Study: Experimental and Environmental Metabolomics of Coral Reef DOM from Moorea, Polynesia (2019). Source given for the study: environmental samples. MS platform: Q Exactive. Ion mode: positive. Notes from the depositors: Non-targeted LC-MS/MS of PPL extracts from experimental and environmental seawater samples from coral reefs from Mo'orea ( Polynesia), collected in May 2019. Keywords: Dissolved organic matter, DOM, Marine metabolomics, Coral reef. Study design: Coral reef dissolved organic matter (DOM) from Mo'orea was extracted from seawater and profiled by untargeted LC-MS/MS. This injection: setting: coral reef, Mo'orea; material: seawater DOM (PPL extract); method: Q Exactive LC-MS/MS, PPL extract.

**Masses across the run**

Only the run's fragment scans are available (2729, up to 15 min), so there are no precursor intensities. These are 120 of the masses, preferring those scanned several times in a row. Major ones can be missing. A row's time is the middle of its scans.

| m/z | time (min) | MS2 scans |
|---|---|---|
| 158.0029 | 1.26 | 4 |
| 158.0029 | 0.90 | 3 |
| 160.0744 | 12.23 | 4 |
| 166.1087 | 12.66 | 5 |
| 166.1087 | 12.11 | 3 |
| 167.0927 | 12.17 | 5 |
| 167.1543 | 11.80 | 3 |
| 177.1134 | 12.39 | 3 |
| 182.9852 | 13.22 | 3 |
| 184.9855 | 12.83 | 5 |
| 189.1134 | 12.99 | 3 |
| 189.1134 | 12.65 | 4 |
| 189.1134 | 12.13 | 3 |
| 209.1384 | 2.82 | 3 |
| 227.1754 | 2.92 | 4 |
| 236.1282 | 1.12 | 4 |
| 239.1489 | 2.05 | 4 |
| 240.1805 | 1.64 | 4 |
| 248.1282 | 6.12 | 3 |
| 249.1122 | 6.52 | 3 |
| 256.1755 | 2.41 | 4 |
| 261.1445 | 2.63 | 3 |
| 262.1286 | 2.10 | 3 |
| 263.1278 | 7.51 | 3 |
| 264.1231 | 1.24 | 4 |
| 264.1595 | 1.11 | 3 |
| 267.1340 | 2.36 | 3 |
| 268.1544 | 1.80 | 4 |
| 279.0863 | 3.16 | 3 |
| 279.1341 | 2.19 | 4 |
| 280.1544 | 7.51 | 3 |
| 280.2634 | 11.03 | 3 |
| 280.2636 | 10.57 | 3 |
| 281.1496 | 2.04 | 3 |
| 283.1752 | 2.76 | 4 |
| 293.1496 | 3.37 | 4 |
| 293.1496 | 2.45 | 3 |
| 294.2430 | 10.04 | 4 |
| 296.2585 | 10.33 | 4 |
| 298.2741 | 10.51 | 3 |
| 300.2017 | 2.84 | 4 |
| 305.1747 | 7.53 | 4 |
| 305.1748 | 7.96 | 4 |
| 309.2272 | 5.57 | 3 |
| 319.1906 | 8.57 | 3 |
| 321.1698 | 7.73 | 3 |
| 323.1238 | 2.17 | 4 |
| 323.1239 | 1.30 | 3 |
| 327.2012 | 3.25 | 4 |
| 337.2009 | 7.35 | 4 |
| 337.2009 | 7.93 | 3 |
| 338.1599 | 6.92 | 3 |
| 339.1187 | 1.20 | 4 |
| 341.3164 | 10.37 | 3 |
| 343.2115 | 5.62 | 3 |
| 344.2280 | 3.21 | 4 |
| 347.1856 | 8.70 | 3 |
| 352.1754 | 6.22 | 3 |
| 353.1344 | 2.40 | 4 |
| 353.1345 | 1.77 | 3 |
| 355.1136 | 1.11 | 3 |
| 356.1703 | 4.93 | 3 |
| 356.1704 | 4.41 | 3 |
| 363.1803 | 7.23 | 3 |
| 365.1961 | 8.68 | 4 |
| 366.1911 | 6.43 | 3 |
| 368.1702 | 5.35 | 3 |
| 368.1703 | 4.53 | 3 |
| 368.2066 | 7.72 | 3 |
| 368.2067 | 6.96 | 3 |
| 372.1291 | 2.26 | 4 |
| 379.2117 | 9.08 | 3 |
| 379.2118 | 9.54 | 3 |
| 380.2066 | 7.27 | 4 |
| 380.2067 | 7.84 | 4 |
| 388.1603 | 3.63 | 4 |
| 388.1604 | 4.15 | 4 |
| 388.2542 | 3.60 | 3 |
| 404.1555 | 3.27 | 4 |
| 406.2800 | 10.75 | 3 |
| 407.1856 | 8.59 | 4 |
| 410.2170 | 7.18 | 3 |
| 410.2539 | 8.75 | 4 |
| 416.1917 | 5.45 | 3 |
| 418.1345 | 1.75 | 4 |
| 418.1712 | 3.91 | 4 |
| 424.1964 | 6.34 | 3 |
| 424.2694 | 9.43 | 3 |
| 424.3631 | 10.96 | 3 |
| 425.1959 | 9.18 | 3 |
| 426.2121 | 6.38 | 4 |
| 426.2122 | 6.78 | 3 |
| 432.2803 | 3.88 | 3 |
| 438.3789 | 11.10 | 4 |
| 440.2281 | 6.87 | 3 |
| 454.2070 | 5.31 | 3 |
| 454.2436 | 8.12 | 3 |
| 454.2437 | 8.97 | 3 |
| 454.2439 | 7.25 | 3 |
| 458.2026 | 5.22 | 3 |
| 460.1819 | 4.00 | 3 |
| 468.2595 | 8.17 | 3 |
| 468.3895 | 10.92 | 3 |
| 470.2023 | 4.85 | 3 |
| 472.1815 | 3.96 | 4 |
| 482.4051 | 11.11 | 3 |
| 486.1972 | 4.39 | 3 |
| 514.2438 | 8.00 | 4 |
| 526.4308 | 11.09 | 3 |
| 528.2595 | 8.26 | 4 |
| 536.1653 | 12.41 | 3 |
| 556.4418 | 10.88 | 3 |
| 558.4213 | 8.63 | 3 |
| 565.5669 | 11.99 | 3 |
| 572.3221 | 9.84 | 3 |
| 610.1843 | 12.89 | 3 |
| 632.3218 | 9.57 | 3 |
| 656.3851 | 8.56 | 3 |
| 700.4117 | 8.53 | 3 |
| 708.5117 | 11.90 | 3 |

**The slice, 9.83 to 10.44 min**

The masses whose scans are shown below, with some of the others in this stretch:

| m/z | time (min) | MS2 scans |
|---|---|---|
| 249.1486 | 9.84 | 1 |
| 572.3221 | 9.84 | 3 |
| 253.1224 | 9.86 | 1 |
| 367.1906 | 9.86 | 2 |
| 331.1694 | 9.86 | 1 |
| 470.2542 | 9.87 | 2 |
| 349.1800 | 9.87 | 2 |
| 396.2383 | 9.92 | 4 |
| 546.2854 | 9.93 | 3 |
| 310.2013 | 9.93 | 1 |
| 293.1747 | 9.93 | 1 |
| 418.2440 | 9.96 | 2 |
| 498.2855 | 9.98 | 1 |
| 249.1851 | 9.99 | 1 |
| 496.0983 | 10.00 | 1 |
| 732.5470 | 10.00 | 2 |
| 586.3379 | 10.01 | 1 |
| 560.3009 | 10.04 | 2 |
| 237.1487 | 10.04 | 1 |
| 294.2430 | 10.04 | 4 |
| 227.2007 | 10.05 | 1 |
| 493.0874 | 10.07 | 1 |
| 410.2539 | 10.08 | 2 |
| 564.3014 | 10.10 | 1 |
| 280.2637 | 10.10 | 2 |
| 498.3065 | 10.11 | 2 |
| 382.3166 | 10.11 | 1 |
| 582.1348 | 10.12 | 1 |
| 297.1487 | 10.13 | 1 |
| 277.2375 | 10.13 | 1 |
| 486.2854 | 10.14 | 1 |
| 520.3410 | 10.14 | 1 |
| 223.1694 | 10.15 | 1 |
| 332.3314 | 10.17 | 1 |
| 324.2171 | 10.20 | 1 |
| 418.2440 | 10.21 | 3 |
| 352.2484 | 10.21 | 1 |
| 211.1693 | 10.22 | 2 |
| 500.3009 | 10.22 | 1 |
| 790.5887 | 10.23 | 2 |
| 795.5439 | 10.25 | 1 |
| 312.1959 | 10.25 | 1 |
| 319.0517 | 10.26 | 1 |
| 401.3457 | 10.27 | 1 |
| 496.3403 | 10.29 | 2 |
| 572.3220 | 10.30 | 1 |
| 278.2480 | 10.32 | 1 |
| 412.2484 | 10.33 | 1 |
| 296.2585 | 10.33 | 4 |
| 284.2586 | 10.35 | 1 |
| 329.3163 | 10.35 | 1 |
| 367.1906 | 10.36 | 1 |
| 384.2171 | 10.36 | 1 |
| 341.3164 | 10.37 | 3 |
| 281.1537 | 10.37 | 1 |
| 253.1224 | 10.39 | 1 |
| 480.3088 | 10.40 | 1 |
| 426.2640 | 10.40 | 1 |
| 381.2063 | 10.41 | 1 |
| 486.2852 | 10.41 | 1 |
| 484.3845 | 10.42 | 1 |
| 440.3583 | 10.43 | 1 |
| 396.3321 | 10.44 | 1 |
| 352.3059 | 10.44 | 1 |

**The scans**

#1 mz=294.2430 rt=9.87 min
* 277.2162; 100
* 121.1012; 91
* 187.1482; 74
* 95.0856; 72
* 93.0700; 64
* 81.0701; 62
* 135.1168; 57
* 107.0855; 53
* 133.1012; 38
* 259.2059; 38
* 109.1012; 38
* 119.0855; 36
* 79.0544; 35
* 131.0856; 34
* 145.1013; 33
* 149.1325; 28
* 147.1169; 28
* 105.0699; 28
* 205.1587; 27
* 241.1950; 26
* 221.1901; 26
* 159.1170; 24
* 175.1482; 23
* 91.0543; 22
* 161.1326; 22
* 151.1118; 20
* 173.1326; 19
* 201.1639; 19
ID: Assigned product ions: 277.2162 C18H29O2+, 121.1012 C9H13+. The ion is C18H32NO2+. Confidence 1.00.

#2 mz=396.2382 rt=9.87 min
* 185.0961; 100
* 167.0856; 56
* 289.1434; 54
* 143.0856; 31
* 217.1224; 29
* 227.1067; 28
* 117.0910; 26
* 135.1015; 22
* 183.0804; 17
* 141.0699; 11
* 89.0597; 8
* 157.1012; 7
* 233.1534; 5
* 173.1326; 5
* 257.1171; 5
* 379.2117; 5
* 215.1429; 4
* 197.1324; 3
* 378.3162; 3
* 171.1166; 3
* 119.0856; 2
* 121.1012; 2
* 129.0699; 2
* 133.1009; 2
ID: Assigned product ions: 217.1224 C14H17O2+, 185.0961 C13H13O+, 167.0856 C13H11+, 143.0856 C11H11+, 135.1015 C6H15O3+, 117.0910 C6H13O2+. C21H34NO6+; most likely C21H30O6 as [M+NH4]+. No structure assigned. Confidence 0.97.

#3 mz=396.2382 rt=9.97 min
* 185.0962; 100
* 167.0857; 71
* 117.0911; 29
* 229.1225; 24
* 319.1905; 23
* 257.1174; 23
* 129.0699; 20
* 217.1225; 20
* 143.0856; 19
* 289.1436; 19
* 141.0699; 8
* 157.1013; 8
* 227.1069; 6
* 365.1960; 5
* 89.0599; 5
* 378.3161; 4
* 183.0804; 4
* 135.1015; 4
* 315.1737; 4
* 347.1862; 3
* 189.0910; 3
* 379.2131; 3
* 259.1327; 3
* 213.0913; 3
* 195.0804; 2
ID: Fragment formulas: 319.1905 C19H27O4+, 217.1225 C14H17O2+, 185.0962 C13H13O+, 167.0857 C13H11+, 129.0699 C10H9+, 117.0911 C6H13O2+. C21H34NO6+; most likely C21H30O6 as [M+NH4]+. No structure assigned. Confidence 0.98.

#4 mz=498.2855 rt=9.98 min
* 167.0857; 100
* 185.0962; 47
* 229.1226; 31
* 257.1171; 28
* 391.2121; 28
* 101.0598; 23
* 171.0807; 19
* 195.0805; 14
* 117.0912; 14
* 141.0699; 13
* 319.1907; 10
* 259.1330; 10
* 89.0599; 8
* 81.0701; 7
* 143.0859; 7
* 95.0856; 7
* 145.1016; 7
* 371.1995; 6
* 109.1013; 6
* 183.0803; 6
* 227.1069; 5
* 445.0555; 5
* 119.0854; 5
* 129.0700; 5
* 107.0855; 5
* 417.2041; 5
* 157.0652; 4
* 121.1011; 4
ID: Assigned ions: 391.2121 C22H31O6+, 257.1171 C16H17O3+, 229.1226 C15H17O2+, 185.0962 C13H13O+, 167.0857 C13H11+, 101.0598 C5H9O2+. C29H40NO6+; most likely C29H36O6 as [M+NH4]+. No structure assigned. Confidence 0.95.

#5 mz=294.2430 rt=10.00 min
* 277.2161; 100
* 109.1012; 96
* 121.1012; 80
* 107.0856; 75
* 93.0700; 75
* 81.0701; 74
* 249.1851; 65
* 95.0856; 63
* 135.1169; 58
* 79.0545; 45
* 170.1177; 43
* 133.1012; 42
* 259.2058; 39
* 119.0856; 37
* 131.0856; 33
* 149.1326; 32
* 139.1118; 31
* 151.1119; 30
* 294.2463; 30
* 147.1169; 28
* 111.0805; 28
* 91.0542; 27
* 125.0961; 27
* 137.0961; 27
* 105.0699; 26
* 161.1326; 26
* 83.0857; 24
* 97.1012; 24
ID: Fragment formulas: 277.2161 C18H29O2+, 121.1012 C9H13+, 109.1012 C8H13+, 107.0856 C8H11+, 93.0700 C7H9+, 81.0701 C6H9+. The ion is C18H32NO2+. Confidence 1.00.

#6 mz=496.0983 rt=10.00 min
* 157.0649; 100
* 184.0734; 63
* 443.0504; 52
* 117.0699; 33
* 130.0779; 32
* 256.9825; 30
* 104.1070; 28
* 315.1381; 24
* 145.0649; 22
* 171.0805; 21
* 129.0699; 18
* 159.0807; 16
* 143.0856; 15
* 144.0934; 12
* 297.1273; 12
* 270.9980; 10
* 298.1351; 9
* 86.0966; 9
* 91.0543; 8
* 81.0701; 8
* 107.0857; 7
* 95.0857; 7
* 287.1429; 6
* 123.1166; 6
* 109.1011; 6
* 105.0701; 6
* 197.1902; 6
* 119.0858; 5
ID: By mass alone: 143.0856 C11H11+, 129.0699 C10H9+, 117.0699 C9H9+, 104.1070 C5H14NO+, 86.0966 C5H12N+. Commonly read as 104.1070 (choline), though other structures fit.

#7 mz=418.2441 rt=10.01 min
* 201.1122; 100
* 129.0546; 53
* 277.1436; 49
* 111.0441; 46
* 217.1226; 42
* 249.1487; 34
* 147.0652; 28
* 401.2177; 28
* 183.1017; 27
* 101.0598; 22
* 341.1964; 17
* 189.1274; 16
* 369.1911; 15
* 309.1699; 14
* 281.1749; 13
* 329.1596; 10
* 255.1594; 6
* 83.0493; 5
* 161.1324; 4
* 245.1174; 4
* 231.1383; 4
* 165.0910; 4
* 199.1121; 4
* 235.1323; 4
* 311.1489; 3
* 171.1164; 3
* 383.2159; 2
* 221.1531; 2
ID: Peaks explained: 201.1122 C10H17O4+, 129.0546 C6H9O3+, 111.0441 C6H7O2+. The ion is C20H36NO8+. Confidence 1.00.

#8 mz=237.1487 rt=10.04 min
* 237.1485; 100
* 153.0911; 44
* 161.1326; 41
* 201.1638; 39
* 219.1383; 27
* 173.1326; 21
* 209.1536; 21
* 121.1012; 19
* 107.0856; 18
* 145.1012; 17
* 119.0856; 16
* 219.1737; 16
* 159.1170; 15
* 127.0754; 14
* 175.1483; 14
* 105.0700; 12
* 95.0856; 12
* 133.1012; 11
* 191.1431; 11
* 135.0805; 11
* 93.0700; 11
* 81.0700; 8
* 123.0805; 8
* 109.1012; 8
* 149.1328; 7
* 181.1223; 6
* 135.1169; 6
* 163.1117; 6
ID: Peaks explained: 219.1383 C14H19O2+, 173.1326 C13H17+, 161.1326 C12H17+, 153.0911 C9H13O2+. The ion is C14H21O3+. Confidence 1.00.

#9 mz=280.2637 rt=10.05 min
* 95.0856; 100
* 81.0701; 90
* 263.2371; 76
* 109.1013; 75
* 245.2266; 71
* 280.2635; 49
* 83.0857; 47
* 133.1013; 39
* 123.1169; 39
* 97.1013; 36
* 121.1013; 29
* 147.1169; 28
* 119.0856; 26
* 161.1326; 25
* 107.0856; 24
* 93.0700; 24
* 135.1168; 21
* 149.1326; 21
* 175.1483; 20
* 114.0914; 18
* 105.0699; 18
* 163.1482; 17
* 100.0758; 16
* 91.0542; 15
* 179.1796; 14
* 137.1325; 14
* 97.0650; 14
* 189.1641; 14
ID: Assigned ions: 263.2371 C18H31O+, 109.1013 C8H13+, 95.0856 C7H11+, 81.0701 C6H9+. The ion is C18H34NO+. Confidence 0.99.

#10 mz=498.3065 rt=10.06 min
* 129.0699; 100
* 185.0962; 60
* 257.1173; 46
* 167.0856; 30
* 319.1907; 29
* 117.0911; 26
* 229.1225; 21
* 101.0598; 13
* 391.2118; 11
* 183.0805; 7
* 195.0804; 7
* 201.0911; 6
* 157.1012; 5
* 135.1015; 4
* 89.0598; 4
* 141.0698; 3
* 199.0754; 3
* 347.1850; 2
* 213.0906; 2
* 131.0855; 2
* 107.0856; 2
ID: The ion is C26H44NO8+. Confidence 0.98.

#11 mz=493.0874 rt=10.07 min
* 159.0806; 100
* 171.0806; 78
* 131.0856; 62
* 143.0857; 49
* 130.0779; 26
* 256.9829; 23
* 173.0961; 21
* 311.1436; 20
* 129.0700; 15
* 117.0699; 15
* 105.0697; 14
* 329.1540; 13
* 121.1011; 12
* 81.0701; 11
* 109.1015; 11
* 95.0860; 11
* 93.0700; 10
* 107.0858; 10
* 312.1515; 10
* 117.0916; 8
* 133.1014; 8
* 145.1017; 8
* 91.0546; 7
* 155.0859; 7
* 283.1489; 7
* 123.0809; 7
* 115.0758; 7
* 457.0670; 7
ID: By mass alone: 143.0857 C11H11+, 131.0856 C10H11+, 129.0700 C10H9+, 117.0699 C9H9+, 105.0697 C8H9+.

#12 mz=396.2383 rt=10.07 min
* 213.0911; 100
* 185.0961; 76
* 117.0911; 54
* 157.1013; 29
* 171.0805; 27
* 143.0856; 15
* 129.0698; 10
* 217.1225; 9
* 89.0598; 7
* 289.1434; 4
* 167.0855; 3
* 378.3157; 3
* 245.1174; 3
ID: Fragment formulas: 213.0911 C14H13O2+, 185.0961 C13H13O+. C21H34NO6+; most likely C21H30O6 as [M+NH4]+. No structure assigned. Confidence 0.97.

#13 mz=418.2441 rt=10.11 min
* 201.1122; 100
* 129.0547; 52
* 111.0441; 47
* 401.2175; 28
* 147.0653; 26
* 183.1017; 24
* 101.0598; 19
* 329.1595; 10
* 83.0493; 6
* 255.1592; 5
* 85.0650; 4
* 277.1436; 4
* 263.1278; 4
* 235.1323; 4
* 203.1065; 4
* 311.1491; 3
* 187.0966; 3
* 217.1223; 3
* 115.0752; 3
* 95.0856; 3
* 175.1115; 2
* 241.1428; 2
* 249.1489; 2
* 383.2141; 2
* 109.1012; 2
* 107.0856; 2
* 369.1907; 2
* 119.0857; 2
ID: The ion is C20H36NO8+. Confidence 1.00.

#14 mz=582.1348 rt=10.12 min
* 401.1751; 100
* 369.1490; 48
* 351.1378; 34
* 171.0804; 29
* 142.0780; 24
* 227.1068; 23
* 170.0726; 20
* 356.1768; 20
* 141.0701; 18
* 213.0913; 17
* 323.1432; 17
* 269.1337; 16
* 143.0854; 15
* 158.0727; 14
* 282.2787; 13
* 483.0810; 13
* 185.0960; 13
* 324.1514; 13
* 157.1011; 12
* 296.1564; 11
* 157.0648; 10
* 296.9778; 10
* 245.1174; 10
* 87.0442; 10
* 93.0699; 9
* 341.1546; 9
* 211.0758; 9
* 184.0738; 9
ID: By mass alone: 157.1011 C12H13+, 143.0854 C11H11+, 141.0701 C11H9+, 93.0699 C7H9+, 87.0442 C4H7O2+. Formula candidates: C23H30NNaO13P+, score 0.09.

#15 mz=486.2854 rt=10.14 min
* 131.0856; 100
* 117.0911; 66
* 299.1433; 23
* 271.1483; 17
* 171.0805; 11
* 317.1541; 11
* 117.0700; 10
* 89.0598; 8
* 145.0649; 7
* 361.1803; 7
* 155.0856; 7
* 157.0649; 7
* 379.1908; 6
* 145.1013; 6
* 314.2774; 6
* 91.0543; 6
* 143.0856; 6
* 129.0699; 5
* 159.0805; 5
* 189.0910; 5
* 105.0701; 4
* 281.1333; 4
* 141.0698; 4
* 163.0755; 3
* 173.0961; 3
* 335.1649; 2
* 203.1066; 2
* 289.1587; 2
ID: C28H40NO6+; most likely C28H36O6 as [M+NH4]+. No structure assigned. Confidence 0.96.

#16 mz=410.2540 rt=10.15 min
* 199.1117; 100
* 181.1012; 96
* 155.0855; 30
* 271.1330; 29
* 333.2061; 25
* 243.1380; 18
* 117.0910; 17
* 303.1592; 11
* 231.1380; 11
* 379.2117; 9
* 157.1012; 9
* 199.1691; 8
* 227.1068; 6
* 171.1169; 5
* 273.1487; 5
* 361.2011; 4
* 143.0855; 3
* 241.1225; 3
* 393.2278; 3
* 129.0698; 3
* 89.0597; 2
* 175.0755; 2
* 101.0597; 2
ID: Fragments: 333.2061 C20H29O4+, 231.1380 C15H19O2+, 199.1117 C14H15O+, 181.1012 C14H13+, 155.0855 C12H11+, 117.0910 C6H13O2+. C22H36NO6+; most likely C22H32O6 as [M+NH4]+. No structure assigned. Confidence 0.90.

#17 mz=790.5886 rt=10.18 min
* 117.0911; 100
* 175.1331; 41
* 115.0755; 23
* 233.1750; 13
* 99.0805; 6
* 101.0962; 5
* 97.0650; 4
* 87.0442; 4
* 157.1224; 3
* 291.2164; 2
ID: Fragments: 175.1331 C9H19O3+, 117.0911 C6H13O2+. Likely CC(O)COC(C)COC(C)COC(C)COC(C)COC(C)COC(C)COC(C)COC(C)COC(C)COC(C)COC(C)COC(C)CO (C39H80O14, [M+NH4]+). Confidence 0.76. Class: Organooxygen compounds.
Chance of each structure for C39H80O14 [M+NH4]+:
  CC(O)COC(C)COC(C)COC(C)COC(C)COC(C)COC(C)COC(C)COC(C)COC(C)COC(C)COC(C)COC(C)CO, p=76%
  something else, p=24%

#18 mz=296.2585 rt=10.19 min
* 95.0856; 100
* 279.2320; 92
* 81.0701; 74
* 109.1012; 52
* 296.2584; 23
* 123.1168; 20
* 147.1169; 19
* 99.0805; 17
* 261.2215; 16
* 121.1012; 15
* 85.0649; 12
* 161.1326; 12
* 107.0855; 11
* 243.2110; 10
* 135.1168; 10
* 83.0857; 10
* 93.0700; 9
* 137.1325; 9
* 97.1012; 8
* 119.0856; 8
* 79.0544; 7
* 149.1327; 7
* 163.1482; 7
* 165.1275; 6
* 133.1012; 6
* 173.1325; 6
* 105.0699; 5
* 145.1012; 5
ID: Assigned ions: 279.2320 C18H31O2+, 147.1169 C11H15+, 123.1168 C9H15+, 109.1012 C8H13+, 95.0856 C7H11+, 81.0701 C6H9+. The ion is C18H34NO2+. Confidence 1.00.

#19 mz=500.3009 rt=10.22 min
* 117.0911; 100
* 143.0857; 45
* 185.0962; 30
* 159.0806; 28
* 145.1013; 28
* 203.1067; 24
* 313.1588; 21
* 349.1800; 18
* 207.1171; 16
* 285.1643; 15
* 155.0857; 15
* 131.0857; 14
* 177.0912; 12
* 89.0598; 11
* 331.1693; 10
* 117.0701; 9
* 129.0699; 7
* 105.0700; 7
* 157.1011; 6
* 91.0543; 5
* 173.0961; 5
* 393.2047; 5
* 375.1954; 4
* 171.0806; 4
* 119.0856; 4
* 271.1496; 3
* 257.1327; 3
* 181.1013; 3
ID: Assigned product ions: 203.1067 C13H15O2+, 185.0962 C13H13O+, 159.0806 C11H11O+, 145.1013 C11H13+, 143.0857 C11H11+, 117.0911 C6H13O2+. C29H42NO6+; most likely C29H38O6 as [M+NH4]+. No structure assigned. Confidence 0.96.

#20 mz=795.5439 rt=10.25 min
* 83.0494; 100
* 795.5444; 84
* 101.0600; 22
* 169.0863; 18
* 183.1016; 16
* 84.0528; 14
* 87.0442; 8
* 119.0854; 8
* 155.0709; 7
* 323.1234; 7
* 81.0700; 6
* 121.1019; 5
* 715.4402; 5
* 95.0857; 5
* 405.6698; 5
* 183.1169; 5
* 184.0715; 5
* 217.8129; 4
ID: Comes out with scan 17, and the two masses fit one molecule, C39H80O14, as [M+NH4]+ there and [M+Na]+ here. [M+Na]+ of C39H80O14; best candidate, uncertain: CC(O)COC(C)COC(C)COC(C)COC(C)COC(C)COC(C)COC(C)COC(C)COC(C)COC(C)COC(C)COC(C)CO. Confidence 0.69. Class: Organooxygen compounds. This ion alone may not settle the call.

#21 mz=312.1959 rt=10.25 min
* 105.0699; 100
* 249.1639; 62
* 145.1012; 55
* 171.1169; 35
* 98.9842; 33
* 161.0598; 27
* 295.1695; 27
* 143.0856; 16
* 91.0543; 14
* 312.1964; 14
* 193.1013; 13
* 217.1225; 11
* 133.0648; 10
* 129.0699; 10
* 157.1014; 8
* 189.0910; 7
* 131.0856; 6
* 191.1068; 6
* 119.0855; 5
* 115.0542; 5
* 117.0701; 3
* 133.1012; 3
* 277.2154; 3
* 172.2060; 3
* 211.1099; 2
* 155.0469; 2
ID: Assigned product ions: 249.1639 C19H21+, 145.1012 C11H13+, 105.0699 C8H9+. The ion is C20H26NO2+. Confidence 1.00.

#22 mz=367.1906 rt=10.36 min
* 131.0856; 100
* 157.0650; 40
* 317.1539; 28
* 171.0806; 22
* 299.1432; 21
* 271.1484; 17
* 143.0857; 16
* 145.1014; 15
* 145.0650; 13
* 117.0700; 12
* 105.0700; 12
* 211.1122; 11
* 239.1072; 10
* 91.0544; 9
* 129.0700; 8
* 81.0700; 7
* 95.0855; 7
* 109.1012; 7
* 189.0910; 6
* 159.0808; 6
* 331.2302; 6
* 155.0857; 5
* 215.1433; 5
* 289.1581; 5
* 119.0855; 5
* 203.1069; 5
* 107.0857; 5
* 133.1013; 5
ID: Fragment formulas: 317.1539 C22H21O2+, 171.0806 C12H11O+, 157.0650 C11H9O+, 131.0856 C10H11+. The ion is C23H27O4+. Confidence 1.00.

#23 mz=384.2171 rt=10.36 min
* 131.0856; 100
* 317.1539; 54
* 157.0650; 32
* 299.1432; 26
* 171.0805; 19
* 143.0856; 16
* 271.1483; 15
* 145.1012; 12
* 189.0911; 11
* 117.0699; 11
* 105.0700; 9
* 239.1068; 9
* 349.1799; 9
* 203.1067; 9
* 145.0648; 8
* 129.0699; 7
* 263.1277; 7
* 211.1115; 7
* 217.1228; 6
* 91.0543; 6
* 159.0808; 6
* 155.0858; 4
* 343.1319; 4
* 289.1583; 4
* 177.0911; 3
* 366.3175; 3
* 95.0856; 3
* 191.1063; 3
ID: Fragment formulas: 317.1539 C22H21O2+, 299.1432 C22H19O+, 157.0650 C11H9O+, 131.0856 C10H11+. The ion is C23H30NO4+. Confidence 1.00.

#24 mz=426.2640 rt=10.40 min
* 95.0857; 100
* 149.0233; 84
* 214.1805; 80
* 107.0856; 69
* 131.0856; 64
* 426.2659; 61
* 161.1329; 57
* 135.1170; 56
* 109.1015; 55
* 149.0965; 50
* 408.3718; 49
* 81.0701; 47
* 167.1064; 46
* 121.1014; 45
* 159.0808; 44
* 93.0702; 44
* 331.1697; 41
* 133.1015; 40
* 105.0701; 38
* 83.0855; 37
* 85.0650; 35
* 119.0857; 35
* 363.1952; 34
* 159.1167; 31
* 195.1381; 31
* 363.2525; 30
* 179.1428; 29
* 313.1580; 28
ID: Fragments: 214.1805 C12H24NO2+, 149.0233 C8H5O3+, 95.0857 C7H11+. The ion is C26H36NO4+. Confidence 0.99.

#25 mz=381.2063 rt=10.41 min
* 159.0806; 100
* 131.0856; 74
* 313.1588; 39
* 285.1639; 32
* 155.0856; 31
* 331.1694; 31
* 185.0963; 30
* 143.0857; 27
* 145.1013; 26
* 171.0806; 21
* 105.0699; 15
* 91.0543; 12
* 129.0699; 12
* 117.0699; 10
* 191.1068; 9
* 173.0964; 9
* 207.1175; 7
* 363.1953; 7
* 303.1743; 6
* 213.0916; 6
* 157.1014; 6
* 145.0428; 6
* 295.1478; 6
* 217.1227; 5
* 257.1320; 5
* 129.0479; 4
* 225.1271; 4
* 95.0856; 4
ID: Assigned ions: 331.1694 C23H23O2+, 313.1588 C23H21O+, 285.1639 C22H21+, 159.0806 C11H11O+, 155.0856 C12H11+, 131.0856 C10H11+. The ion is C24H29O4+. Confidence 1.00.

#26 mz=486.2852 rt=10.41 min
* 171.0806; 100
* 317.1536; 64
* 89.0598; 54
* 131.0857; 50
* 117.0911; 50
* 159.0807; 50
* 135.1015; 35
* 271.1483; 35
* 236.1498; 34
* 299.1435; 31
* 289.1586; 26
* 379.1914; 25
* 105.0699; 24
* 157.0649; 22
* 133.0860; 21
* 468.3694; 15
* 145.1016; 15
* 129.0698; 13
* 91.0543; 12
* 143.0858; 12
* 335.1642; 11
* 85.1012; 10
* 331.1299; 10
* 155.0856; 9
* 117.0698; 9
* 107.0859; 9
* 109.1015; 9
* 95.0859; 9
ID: Fragment formulas: 171.0806 C12H11O+, 159.0807 C11H11O+, 131.0857 C10H11+, 117.0911 C6H13O2+. The ion is C28H40NO6+. Confidence 0.99.

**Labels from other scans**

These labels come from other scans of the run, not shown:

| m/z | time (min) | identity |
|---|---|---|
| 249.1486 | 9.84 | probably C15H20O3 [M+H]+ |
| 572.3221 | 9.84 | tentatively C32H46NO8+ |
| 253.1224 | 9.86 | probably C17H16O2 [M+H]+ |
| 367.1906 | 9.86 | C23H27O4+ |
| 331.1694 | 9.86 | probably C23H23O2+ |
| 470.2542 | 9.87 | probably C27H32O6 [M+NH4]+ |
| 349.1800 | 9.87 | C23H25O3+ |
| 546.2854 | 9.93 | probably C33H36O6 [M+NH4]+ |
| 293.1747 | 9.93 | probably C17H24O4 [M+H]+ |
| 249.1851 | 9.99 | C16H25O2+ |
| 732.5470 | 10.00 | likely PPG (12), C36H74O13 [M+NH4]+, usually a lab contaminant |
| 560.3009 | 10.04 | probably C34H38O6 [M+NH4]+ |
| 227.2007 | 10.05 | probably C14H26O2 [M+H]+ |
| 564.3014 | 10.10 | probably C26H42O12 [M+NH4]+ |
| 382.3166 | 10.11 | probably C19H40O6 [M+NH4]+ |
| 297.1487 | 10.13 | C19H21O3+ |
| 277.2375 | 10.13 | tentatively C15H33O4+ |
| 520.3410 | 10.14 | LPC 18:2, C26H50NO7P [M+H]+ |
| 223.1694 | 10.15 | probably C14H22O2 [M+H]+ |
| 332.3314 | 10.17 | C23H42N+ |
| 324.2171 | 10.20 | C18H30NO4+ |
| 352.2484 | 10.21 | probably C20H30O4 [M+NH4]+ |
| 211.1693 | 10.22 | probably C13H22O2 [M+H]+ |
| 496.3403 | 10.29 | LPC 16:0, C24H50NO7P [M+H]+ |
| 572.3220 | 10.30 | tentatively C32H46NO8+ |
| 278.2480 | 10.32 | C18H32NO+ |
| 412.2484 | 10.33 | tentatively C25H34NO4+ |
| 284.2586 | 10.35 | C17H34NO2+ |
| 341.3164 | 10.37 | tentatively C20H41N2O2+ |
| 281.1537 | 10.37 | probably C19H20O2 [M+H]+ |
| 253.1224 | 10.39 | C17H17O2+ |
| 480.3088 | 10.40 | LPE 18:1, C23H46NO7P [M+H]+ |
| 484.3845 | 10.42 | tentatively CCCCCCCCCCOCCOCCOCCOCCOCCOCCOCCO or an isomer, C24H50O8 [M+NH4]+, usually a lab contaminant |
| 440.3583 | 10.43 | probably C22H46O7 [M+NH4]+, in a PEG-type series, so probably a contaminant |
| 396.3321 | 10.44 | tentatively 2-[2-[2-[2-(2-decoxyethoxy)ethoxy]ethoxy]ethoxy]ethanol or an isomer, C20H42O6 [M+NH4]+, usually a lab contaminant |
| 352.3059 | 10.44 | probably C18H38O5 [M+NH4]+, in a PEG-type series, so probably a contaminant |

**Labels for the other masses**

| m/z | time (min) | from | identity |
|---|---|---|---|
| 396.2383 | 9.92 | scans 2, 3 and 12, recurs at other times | probably C21H30O6 [M+NH4]+ (perhaps background, or a peak's tail) |
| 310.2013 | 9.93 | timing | probably [M+NH4]+ of the molecule that gives 293.1747 (C17H24O4) |
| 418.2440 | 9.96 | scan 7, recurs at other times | C20H36NO8+ (perhaps background, or a peak's tail) |
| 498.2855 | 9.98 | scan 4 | probably C29H36O6 [M+NH4]+ |
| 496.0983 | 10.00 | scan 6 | unknown |
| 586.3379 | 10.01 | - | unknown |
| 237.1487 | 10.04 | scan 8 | C14H21O3+ |
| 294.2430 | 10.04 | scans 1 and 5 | C18H32NO2+ |
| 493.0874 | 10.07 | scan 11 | unknown |
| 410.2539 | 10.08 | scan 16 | probably C22H32O6 [M+NH4]+ |
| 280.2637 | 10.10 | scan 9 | C18H34NO+ |
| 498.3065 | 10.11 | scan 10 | C26H44NO8+ |
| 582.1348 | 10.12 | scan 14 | unknown |
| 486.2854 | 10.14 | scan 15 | probably C28H36O6 [M+NH4]+ |
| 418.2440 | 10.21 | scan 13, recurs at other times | C20H36NO8+ (perhaps background, or a peak's tail) |
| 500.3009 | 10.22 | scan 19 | probably C29H38O6 [M+NH4]+ |
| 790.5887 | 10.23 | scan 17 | likely CC(O)COC(C)COC(C)COC(C)COC(C)COC(C)COC(C)COC(C)COC(C)COC(C)COC(C)COC(C)COC(C)CO, C39H80O14 [M+NH4]+, usually a lab contaminant |
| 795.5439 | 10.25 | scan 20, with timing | probably [M+Na]+ of the molecule that gives 790.5887 (C39H80O14), usually a lab contaminant |
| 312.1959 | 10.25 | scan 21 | C20H26NO2+ |
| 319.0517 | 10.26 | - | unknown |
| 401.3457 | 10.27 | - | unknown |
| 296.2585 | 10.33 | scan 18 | C18H34NO2+ |
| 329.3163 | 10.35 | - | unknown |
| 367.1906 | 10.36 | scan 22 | C23H27O4+ |
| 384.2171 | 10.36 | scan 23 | C23H30NO4+ |
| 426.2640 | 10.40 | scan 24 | C26H36NO4+ |
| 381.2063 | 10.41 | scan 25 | C24H29O4+ |
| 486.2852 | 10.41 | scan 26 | C28H40NO6+ |

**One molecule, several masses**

- At 9.93 min, 2 masses probably come from one molecule, C17H24O4: 293.1747 [M+H]+ and 310.2013 [M+NH4]+.
- At 10.23 min, 2 masses probably come from one molecule, likely CC(O)COC(C)COC(C)COC(C)COC(C)COC(C)COC(C)COC(C)COC(C)COC(C)COC(C)COC(C)COC(C)CO (C39H80O14), usually a lab contaminant: 790.5887 [M+NH4]+ and 795.5439 [M+Na]+.